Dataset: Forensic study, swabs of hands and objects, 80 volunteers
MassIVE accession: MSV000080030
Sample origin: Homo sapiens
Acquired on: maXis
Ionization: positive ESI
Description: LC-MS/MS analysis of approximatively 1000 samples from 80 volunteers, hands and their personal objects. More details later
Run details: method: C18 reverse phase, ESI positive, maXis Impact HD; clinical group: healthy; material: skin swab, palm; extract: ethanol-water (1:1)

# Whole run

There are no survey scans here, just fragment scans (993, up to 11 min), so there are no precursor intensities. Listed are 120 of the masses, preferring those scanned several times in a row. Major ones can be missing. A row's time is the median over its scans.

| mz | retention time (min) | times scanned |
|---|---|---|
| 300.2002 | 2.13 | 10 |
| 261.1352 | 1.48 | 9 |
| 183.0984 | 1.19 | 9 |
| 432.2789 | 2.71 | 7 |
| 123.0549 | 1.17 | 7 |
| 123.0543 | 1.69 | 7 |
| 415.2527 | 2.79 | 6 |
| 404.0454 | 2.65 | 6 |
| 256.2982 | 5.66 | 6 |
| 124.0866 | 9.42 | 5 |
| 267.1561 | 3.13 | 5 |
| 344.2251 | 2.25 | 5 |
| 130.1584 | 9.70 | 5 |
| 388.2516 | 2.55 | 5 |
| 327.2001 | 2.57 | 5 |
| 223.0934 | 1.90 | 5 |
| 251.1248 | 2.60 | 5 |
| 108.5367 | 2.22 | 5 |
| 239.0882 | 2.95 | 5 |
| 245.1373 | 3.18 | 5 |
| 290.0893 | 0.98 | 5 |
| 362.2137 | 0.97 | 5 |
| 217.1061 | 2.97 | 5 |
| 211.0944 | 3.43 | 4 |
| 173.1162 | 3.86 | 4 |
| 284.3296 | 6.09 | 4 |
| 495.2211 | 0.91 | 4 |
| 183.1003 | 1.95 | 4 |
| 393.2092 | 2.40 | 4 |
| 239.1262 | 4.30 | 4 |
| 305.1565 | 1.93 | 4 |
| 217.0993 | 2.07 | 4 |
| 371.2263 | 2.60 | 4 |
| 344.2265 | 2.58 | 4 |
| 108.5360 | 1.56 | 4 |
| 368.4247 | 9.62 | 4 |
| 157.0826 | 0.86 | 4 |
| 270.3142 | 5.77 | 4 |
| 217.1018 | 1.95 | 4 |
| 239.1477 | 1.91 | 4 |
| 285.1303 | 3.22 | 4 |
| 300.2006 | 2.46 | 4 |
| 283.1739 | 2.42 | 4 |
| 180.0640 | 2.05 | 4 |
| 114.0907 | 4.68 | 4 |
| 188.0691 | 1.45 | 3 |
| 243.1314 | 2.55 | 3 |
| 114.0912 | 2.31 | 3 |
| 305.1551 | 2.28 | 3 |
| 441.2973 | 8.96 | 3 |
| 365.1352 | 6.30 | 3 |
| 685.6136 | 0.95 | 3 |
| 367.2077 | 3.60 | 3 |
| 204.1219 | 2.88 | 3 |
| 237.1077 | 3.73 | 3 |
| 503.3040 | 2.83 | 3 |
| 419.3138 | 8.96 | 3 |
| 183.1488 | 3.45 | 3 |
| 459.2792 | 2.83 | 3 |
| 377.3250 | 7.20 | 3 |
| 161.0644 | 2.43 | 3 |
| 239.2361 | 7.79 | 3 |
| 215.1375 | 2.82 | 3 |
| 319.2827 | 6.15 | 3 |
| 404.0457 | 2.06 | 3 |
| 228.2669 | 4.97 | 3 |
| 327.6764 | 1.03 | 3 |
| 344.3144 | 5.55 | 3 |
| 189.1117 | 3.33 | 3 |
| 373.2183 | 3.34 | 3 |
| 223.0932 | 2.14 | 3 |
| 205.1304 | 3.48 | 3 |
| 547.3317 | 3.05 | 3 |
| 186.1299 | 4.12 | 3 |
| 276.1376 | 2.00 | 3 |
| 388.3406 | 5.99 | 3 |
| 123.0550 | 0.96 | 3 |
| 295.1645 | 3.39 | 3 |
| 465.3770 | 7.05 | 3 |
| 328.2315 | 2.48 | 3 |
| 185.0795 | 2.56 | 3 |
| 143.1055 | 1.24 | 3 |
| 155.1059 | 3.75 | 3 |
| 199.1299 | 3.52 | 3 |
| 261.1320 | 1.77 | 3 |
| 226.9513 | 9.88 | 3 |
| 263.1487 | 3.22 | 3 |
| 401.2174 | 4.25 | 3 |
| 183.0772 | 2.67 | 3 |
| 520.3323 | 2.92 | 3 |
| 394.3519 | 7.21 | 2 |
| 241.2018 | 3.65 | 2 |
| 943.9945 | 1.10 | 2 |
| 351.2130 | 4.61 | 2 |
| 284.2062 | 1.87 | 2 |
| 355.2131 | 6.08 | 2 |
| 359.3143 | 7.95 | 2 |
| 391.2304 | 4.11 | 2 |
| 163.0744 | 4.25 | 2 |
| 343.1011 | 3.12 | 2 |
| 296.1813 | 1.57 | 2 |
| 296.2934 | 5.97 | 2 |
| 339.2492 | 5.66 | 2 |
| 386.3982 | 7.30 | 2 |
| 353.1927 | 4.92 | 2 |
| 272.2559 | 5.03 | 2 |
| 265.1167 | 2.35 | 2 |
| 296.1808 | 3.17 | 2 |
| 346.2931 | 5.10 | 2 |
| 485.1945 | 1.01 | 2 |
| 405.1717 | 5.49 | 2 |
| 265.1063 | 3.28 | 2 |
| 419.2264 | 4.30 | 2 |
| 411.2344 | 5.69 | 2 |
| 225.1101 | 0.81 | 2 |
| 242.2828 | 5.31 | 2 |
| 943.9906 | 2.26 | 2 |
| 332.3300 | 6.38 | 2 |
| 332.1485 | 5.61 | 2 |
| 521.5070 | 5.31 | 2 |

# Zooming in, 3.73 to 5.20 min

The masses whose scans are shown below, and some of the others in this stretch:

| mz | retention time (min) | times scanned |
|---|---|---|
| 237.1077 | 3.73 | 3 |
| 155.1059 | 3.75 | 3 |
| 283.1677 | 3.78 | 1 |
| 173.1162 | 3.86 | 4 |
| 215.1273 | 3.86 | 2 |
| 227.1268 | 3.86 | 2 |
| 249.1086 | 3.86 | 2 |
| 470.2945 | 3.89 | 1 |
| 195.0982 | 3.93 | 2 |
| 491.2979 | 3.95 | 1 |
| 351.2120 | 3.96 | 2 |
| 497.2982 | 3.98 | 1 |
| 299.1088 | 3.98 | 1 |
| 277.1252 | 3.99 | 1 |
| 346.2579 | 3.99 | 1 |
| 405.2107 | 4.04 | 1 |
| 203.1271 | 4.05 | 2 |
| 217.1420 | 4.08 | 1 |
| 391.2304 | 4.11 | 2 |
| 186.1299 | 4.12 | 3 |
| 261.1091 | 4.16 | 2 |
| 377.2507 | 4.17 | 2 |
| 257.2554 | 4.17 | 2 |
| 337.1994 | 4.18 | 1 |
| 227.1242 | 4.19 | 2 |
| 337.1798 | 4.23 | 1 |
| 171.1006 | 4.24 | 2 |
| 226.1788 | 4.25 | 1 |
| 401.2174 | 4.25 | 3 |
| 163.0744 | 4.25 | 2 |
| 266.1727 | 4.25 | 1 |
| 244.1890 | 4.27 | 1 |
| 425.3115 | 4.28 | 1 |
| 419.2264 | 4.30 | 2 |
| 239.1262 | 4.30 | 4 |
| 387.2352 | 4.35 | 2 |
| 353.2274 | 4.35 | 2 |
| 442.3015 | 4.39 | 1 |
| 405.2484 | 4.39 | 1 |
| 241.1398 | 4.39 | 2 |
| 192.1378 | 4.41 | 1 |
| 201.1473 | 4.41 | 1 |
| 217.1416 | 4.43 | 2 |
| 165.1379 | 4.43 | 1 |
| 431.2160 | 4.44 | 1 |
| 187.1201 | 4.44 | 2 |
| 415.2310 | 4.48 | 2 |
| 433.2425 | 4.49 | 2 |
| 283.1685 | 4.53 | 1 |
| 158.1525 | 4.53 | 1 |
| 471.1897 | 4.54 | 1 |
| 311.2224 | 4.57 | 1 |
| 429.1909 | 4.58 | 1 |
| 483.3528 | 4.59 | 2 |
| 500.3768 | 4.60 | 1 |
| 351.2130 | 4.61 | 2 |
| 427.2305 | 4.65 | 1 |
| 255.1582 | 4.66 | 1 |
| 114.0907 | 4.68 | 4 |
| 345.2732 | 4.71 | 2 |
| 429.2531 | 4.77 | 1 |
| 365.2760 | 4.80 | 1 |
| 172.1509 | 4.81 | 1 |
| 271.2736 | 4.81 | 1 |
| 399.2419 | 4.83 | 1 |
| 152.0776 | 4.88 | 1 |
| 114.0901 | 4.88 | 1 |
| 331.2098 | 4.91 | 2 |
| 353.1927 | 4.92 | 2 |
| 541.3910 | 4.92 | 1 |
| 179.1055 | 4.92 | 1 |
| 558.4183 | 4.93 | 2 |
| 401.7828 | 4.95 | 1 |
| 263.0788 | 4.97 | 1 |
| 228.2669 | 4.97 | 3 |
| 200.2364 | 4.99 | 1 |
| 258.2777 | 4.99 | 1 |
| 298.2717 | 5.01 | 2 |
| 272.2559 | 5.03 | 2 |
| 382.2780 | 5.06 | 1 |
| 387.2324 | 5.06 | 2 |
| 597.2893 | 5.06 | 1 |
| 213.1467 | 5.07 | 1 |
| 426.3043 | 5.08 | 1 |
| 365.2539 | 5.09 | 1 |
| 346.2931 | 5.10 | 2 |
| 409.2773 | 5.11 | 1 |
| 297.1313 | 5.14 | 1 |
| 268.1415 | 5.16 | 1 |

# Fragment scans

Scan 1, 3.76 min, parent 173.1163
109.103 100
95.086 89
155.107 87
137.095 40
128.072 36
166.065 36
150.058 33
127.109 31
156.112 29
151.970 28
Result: Likely formula C9H16O3 ([M+H]+, ion C9H17O3+). Much of the strong signal is not assigned to this ion.

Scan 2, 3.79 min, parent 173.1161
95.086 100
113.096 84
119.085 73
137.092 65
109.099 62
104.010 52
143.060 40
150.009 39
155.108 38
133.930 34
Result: Likely formula C9H16O3 ([M+H]+, ion C9H17O3+).

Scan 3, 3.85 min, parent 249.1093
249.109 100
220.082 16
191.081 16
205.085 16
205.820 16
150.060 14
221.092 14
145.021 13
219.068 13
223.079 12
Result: Ion formula probably C12H18NaO4+. This scan alone may not settle the call.

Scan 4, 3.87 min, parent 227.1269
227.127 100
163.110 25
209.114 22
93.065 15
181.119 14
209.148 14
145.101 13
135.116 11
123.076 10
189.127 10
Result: Composition C12H19O4+; not identified further.

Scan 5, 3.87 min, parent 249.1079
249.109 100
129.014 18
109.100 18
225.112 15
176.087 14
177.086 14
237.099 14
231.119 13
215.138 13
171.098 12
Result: Ion formula probably C12H18NaO4+. This scan alone may not settle the call.

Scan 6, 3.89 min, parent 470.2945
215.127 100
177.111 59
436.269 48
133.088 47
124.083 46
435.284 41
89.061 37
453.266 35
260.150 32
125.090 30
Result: No confident match or formula.

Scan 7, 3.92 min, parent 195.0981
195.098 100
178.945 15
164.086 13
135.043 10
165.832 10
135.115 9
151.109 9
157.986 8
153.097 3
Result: Elutes with scan 1, and the two masses fit one molecule, C9H16O3, as [M+H]+ there and [M+Na]+ here. The ion is then C9H16NaO3+.

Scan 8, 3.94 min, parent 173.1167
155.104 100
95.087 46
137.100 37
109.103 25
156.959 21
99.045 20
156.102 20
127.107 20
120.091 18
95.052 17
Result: Likely formula C9H16O3 ([M+H]+, ion C9H17O3+). Much of the strong signal is not assigned to this ion.

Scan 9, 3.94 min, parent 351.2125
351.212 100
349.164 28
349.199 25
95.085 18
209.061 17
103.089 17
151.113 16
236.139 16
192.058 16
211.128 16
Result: Ion formula probably C18H32NaO5+. Another ion of the same compound would help confirm this. Much of the strong signal is not assigned to this ion.

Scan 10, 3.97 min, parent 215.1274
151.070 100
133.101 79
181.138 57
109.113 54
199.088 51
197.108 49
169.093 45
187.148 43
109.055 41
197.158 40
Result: No annotation.

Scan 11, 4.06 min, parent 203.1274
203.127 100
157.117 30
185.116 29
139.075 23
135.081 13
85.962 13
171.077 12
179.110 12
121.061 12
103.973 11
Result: Composition C10H19O4+; not identified further.

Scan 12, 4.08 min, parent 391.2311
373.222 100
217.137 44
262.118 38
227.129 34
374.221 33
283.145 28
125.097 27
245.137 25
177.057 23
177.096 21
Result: Losses from the precursor: H2O to 373.222. Low-mass fragments fit 125.097 C8H13O+.

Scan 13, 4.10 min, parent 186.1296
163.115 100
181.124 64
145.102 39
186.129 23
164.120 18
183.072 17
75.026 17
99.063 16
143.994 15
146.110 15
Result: No confident match or formula.

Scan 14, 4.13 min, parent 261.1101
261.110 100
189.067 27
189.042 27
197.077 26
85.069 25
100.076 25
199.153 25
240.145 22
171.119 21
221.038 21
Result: Low-mass fragments fit 100.076 C5H10NO+.

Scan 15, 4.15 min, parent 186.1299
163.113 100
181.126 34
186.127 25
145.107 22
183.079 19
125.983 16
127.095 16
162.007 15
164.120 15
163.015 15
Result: No confident match or formula.

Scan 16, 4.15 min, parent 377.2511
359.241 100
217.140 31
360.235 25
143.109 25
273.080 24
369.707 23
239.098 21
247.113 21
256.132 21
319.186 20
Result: Losses from the precursor: H2O to 359.241.

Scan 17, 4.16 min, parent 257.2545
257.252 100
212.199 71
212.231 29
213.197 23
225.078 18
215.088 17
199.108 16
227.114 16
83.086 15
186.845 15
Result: Unknown.

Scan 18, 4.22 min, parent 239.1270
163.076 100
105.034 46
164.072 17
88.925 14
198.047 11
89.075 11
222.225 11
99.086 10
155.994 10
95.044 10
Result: Likely formula C13H18O4 ([M+H]+, ion C13H19O4+).
Peaks: 105.034 C7H5O+ (C6H14O3 lost) | 163.076 C10H11O2+ (C3H8O2 lost)

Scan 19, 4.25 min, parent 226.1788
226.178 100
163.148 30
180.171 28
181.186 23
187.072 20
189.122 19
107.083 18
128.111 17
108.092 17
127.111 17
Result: Ion formula probably C13H24NO2+. Much of the strong signal is not assigned to this ion.

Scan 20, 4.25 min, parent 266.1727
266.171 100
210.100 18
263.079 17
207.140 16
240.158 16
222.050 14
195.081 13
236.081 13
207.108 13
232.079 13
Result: Ion formula probably C13H25NNaO3+. Another ion of the same compound would help confirm this.

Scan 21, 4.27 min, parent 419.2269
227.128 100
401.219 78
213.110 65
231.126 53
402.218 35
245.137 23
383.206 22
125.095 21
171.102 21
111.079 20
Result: Ion formula probably C20H35O9+.
Peaks: 111.079 C7H11O+ | 125.095 C8H13O+ | 171.102 C9H15O3+ | 213.110 C11H17O4+ | 227.128 C12H19O4+ (C8H16O5 lost) | 245.137 C12H21O5+ (C8H14O4 lost) | 383.206 C20H31O7+ (2 H2O lost)

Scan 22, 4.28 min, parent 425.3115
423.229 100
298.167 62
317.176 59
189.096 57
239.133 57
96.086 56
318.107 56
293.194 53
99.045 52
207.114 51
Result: Ion formula probably C21H45O8+. This scan alone may not settle the call. Much of the strong signal is not assigned to this ion.

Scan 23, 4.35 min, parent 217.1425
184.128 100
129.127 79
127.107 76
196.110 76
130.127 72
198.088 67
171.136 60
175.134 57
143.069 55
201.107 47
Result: Ion formula probably C11H21O4+. This scan alone may not settle the call.

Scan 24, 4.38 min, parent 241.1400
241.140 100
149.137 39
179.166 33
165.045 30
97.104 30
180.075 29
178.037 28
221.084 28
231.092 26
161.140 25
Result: Composition C11H22NaO4+; not identified further. Another ion of the same compound would help confirm this. Much of the strong signal is not assigned to this ion.

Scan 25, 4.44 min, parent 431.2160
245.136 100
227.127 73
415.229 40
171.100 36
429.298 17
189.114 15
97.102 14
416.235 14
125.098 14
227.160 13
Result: Not annotated.

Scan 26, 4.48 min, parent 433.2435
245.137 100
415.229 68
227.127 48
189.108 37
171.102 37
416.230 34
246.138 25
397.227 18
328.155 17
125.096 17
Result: Ion formula probably C21H37O9+.
Peaks: 125.096 C8H13O+ | 227.127 C12H19O4+ | 245.137 C12H21O5+ (C9H16O4 lost) | 415.229 C21H35O8+ (H2O lost)

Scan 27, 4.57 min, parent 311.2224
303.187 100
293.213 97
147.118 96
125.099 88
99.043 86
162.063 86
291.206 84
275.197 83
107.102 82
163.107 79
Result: Ion formula probably C18H31O4+. This scan alone may not settle the call. Much of the strong signal is not assigned to this ion.

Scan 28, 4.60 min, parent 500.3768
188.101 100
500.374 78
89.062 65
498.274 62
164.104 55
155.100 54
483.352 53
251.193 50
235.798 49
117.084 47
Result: Ion formula probably C24H54NO9+. Another ion of the same compound would help confirm this. Much of the strong signal is not assigned to this ion.

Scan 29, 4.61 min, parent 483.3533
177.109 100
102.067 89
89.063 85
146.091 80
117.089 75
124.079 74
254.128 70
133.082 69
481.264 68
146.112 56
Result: Ion formula probably C24H51O9+. This scan alone may not settle the call. Much of the strong signal is not assigned to this ion.

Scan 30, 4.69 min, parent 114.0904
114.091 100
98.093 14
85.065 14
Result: Composition C6H12NO+; not identified further. This scan alone may not settle the call.

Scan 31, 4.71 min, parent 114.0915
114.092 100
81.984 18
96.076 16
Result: Composition C6H12NO+; not identified further. This scan alone may not settle the call.

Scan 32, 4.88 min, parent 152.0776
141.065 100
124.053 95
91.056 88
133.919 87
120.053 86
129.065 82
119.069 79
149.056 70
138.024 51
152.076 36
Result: No confident match or formula.

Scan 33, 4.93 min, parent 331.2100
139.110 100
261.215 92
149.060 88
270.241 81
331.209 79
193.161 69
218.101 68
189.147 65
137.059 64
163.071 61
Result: Ion formula probably C17H31O6+. This scan alone may not settle the call. Much of the strong signal is not assigned to this ion.

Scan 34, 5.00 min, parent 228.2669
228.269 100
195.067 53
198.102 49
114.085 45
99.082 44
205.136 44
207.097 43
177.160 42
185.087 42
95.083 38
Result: No annotation.

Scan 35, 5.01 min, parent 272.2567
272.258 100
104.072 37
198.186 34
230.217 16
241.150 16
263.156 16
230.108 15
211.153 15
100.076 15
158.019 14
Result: Ion formula probably C16H34NO2+.

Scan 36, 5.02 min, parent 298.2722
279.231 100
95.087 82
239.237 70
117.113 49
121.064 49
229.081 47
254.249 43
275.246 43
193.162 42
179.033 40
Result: Composition C18H36NO2+; not identified further. Much of the strong signal is not assigned to this ion.

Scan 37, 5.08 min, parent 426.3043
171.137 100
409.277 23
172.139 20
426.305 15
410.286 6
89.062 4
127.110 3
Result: Likely formula C20H40O8 ([M+NH4]+, ion C20H44NO8+).
Ranked candidates for C20H40O8 [M+NH4]+: CCCCCCCC(=O)OCCOCCOCCOCCOCCOCCO: 32% | CCCCC(CC)C(=O)OCCOCCOCCOCCOCCOCCO: 26% | something else: 42%
Peaks: 171.137 C10H19O2+ | 409.277 C20H41O8+ (NH3 lost) | 426.305 C20H44NO8+ precursor

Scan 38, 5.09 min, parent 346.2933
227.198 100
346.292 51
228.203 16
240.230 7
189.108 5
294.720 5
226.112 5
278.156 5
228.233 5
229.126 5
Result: Ion formula probably C19H40NO4+.
Peaks: 227.198 C14H27O2+ (C5H13NO2 lost) | 240.230 C15H30NO+ (C4H10O3 lost) | 346.292 C19H40NO4+ precursor

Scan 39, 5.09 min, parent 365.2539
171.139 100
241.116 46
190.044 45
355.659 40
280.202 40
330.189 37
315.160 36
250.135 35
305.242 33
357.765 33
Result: No confident match or formula.

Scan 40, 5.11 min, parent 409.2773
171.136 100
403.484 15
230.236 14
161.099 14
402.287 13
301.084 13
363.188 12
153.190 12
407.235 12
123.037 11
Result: Appears at about the same time as scan 37, and the two masses fit one molecule, C20H40O8, as [M+NH4]+ there and [M+H]+ here. That would make the ion C20H41O8+.

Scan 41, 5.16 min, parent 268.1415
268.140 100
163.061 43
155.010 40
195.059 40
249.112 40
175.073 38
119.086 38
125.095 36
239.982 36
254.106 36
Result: Low-mass fragments fit 119.086 C9H11+.

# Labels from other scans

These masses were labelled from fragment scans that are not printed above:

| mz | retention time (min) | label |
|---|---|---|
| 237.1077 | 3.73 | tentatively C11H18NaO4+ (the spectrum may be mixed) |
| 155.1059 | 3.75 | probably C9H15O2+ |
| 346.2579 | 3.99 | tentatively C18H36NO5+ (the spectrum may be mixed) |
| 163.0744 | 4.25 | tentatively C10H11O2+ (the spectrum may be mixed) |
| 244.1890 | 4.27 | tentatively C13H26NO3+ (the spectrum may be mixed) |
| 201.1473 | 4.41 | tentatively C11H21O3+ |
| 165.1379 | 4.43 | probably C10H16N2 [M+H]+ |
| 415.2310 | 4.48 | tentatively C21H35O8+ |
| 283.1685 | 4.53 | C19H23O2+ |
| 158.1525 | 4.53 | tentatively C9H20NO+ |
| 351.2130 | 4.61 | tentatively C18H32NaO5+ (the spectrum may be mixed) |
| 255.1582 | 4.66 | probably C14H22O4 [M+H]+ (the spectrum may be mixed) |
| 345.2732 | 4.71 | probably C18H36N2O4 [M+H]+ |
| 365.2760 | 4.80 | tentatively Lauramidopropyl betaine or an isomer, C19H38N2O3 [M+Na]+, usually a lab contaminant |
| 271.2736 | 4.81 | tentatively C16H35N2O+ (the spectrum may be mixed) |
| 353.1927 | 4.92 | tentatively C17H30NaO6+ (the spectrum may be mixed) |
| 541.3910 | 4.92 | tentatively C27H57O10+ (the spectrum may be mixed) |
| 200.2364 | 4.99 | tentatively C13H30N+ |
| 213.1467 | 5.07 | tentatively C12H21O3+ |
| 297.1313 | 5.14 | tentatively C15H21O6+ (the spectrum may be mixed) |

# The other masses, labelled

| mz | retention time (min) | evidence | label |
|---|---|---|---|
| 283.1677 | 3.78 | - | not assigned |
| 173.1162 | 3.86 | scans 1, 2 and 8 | probably C9H16O3 [M+H]+ (the spectrum may be mixed) |
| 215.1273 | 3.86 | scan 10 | not assigned |
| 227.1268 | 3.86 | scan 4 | probably C12H19O4+ |
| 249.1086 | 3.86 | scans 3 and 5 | tentatively C12H18NaO4+ |
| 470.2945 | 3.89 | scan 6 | not assigned |
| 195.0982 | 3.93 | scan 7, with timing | probably [M+Na]+ of the molecule that gives 173.1162 (C9H16O3) |
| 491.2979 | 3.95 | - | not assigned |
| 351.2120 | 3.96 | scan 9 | tentatively C18H32NaO5+ (the spectrum may be mixed) |
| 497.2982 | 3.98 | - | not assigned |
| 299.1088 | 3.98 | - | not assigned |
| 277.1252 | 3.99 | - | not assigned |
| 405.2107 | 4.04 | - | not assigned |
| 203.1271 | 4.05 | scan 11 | probably C10H19O4+ |
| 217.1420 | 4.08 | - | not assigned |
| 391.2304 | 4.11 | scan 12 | not assigned |
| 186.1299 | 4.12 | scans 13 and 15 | not assigned |
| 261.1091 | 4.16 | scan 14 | not assigned |
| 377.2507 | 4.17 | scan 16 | not assigned |
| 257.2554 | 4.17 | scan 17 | not assigned |
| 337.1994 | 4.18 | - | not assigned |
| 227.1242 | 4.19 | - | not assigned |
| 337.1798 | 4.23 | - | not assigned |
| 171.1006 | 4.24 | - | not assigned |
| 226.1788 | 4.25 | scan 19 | tentatively C13H24NO2+ (the spectrum may be mixed) |
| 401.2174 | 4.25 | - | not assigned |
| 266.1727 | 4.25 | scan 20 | tentatively C13H25NNaO3+ |
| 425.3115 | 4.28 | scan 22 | tentatively C21H45O8+ (the spectrum may be mixed) |
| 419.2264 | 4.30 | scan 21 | tentatively C20H35O9+ |
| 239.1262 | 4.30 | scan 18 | probably C13H18O4 [M+H]+ |
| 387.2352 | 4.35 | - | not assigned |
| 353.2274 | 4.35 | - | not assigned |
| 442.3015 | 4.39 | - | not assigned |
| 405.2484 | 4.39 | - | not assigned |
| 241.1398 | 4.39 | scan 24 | probably C11H22NaO4+ (the spectrum may be mixed) |
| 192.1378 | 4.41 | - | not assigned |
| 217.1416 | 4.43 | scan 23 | tentatively C11H21O4+ |
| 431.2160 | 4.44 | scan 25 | not assigned |
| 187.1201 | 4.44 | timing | probably [M+Na]+ of the molecule that gives 165.1379 (C10H16N2) |
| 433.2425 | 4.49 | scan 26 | tentatively C21H37O9+ |
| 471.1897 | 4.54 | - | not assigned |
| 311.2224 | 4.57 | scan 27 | tentatively C18H31O4+ (the spectrum may be mixed) |
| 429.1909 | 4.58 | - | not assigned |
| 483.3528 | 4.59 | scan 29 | tentatively C24H51O9+ (the spectrum may be mixed) |
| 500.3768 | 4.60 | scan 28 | tentatively C24H54NO9+ (the spectrum may be mixed) |
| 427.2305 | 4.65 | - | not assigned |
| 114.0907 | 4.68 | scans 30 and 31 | probably C6H12NO+ |
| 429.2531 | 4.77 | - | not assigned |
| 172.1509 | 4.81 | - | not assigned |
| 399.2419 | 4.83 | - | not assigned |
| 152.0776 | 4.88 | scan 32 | not assigned |
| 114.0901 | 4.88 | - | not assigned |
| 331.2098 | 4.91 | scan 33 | tentatively C17H31O6+ (the spectrum may be mixed) |
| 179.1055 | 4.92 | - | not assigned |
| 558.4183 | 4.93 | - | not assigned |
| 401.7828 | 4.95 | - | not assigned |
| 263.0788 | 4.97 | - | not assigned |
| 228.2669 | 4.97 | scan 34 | not assigned |
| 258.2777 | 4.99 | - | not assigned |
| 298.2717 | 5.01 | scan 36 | probably C18H36NO2+ (the spectrum may be mixed) |
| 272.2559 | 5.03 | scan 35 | tentatively C16H34NO2+ |
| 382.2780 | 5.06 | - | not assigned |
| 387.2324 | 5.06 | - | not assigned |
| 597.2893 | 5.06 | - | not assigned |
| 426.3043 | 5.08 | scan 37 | probably C20H40O8 [M+NH4]+ |
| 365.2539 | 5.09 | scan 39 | not assigned |
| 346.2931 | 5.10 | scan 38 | tentatively C19H40NO4+ |
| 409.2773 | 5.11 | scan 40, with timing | probably [M+H]+ of the molecule that gives 426.3043 (C20H40O8) |
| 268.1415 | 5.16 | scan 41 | not assigned |

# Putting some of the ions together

- At 3.86 min, 2 masses probably come from one molecule, C9H16O3: 173.1162 [M+H]+ and 195.0982 [M+Na]+.
- At 4.43 min, 2 masses probably come from one molecule, C10H16N2: 165.1379 [M+H]+ and 187.1201 [M+Na]+.
- At 5.08 min, 2 masses probably come from one molecule, C20H40O8: 426.3043 [M+NH4]+ and 409.2773 [M+H]+.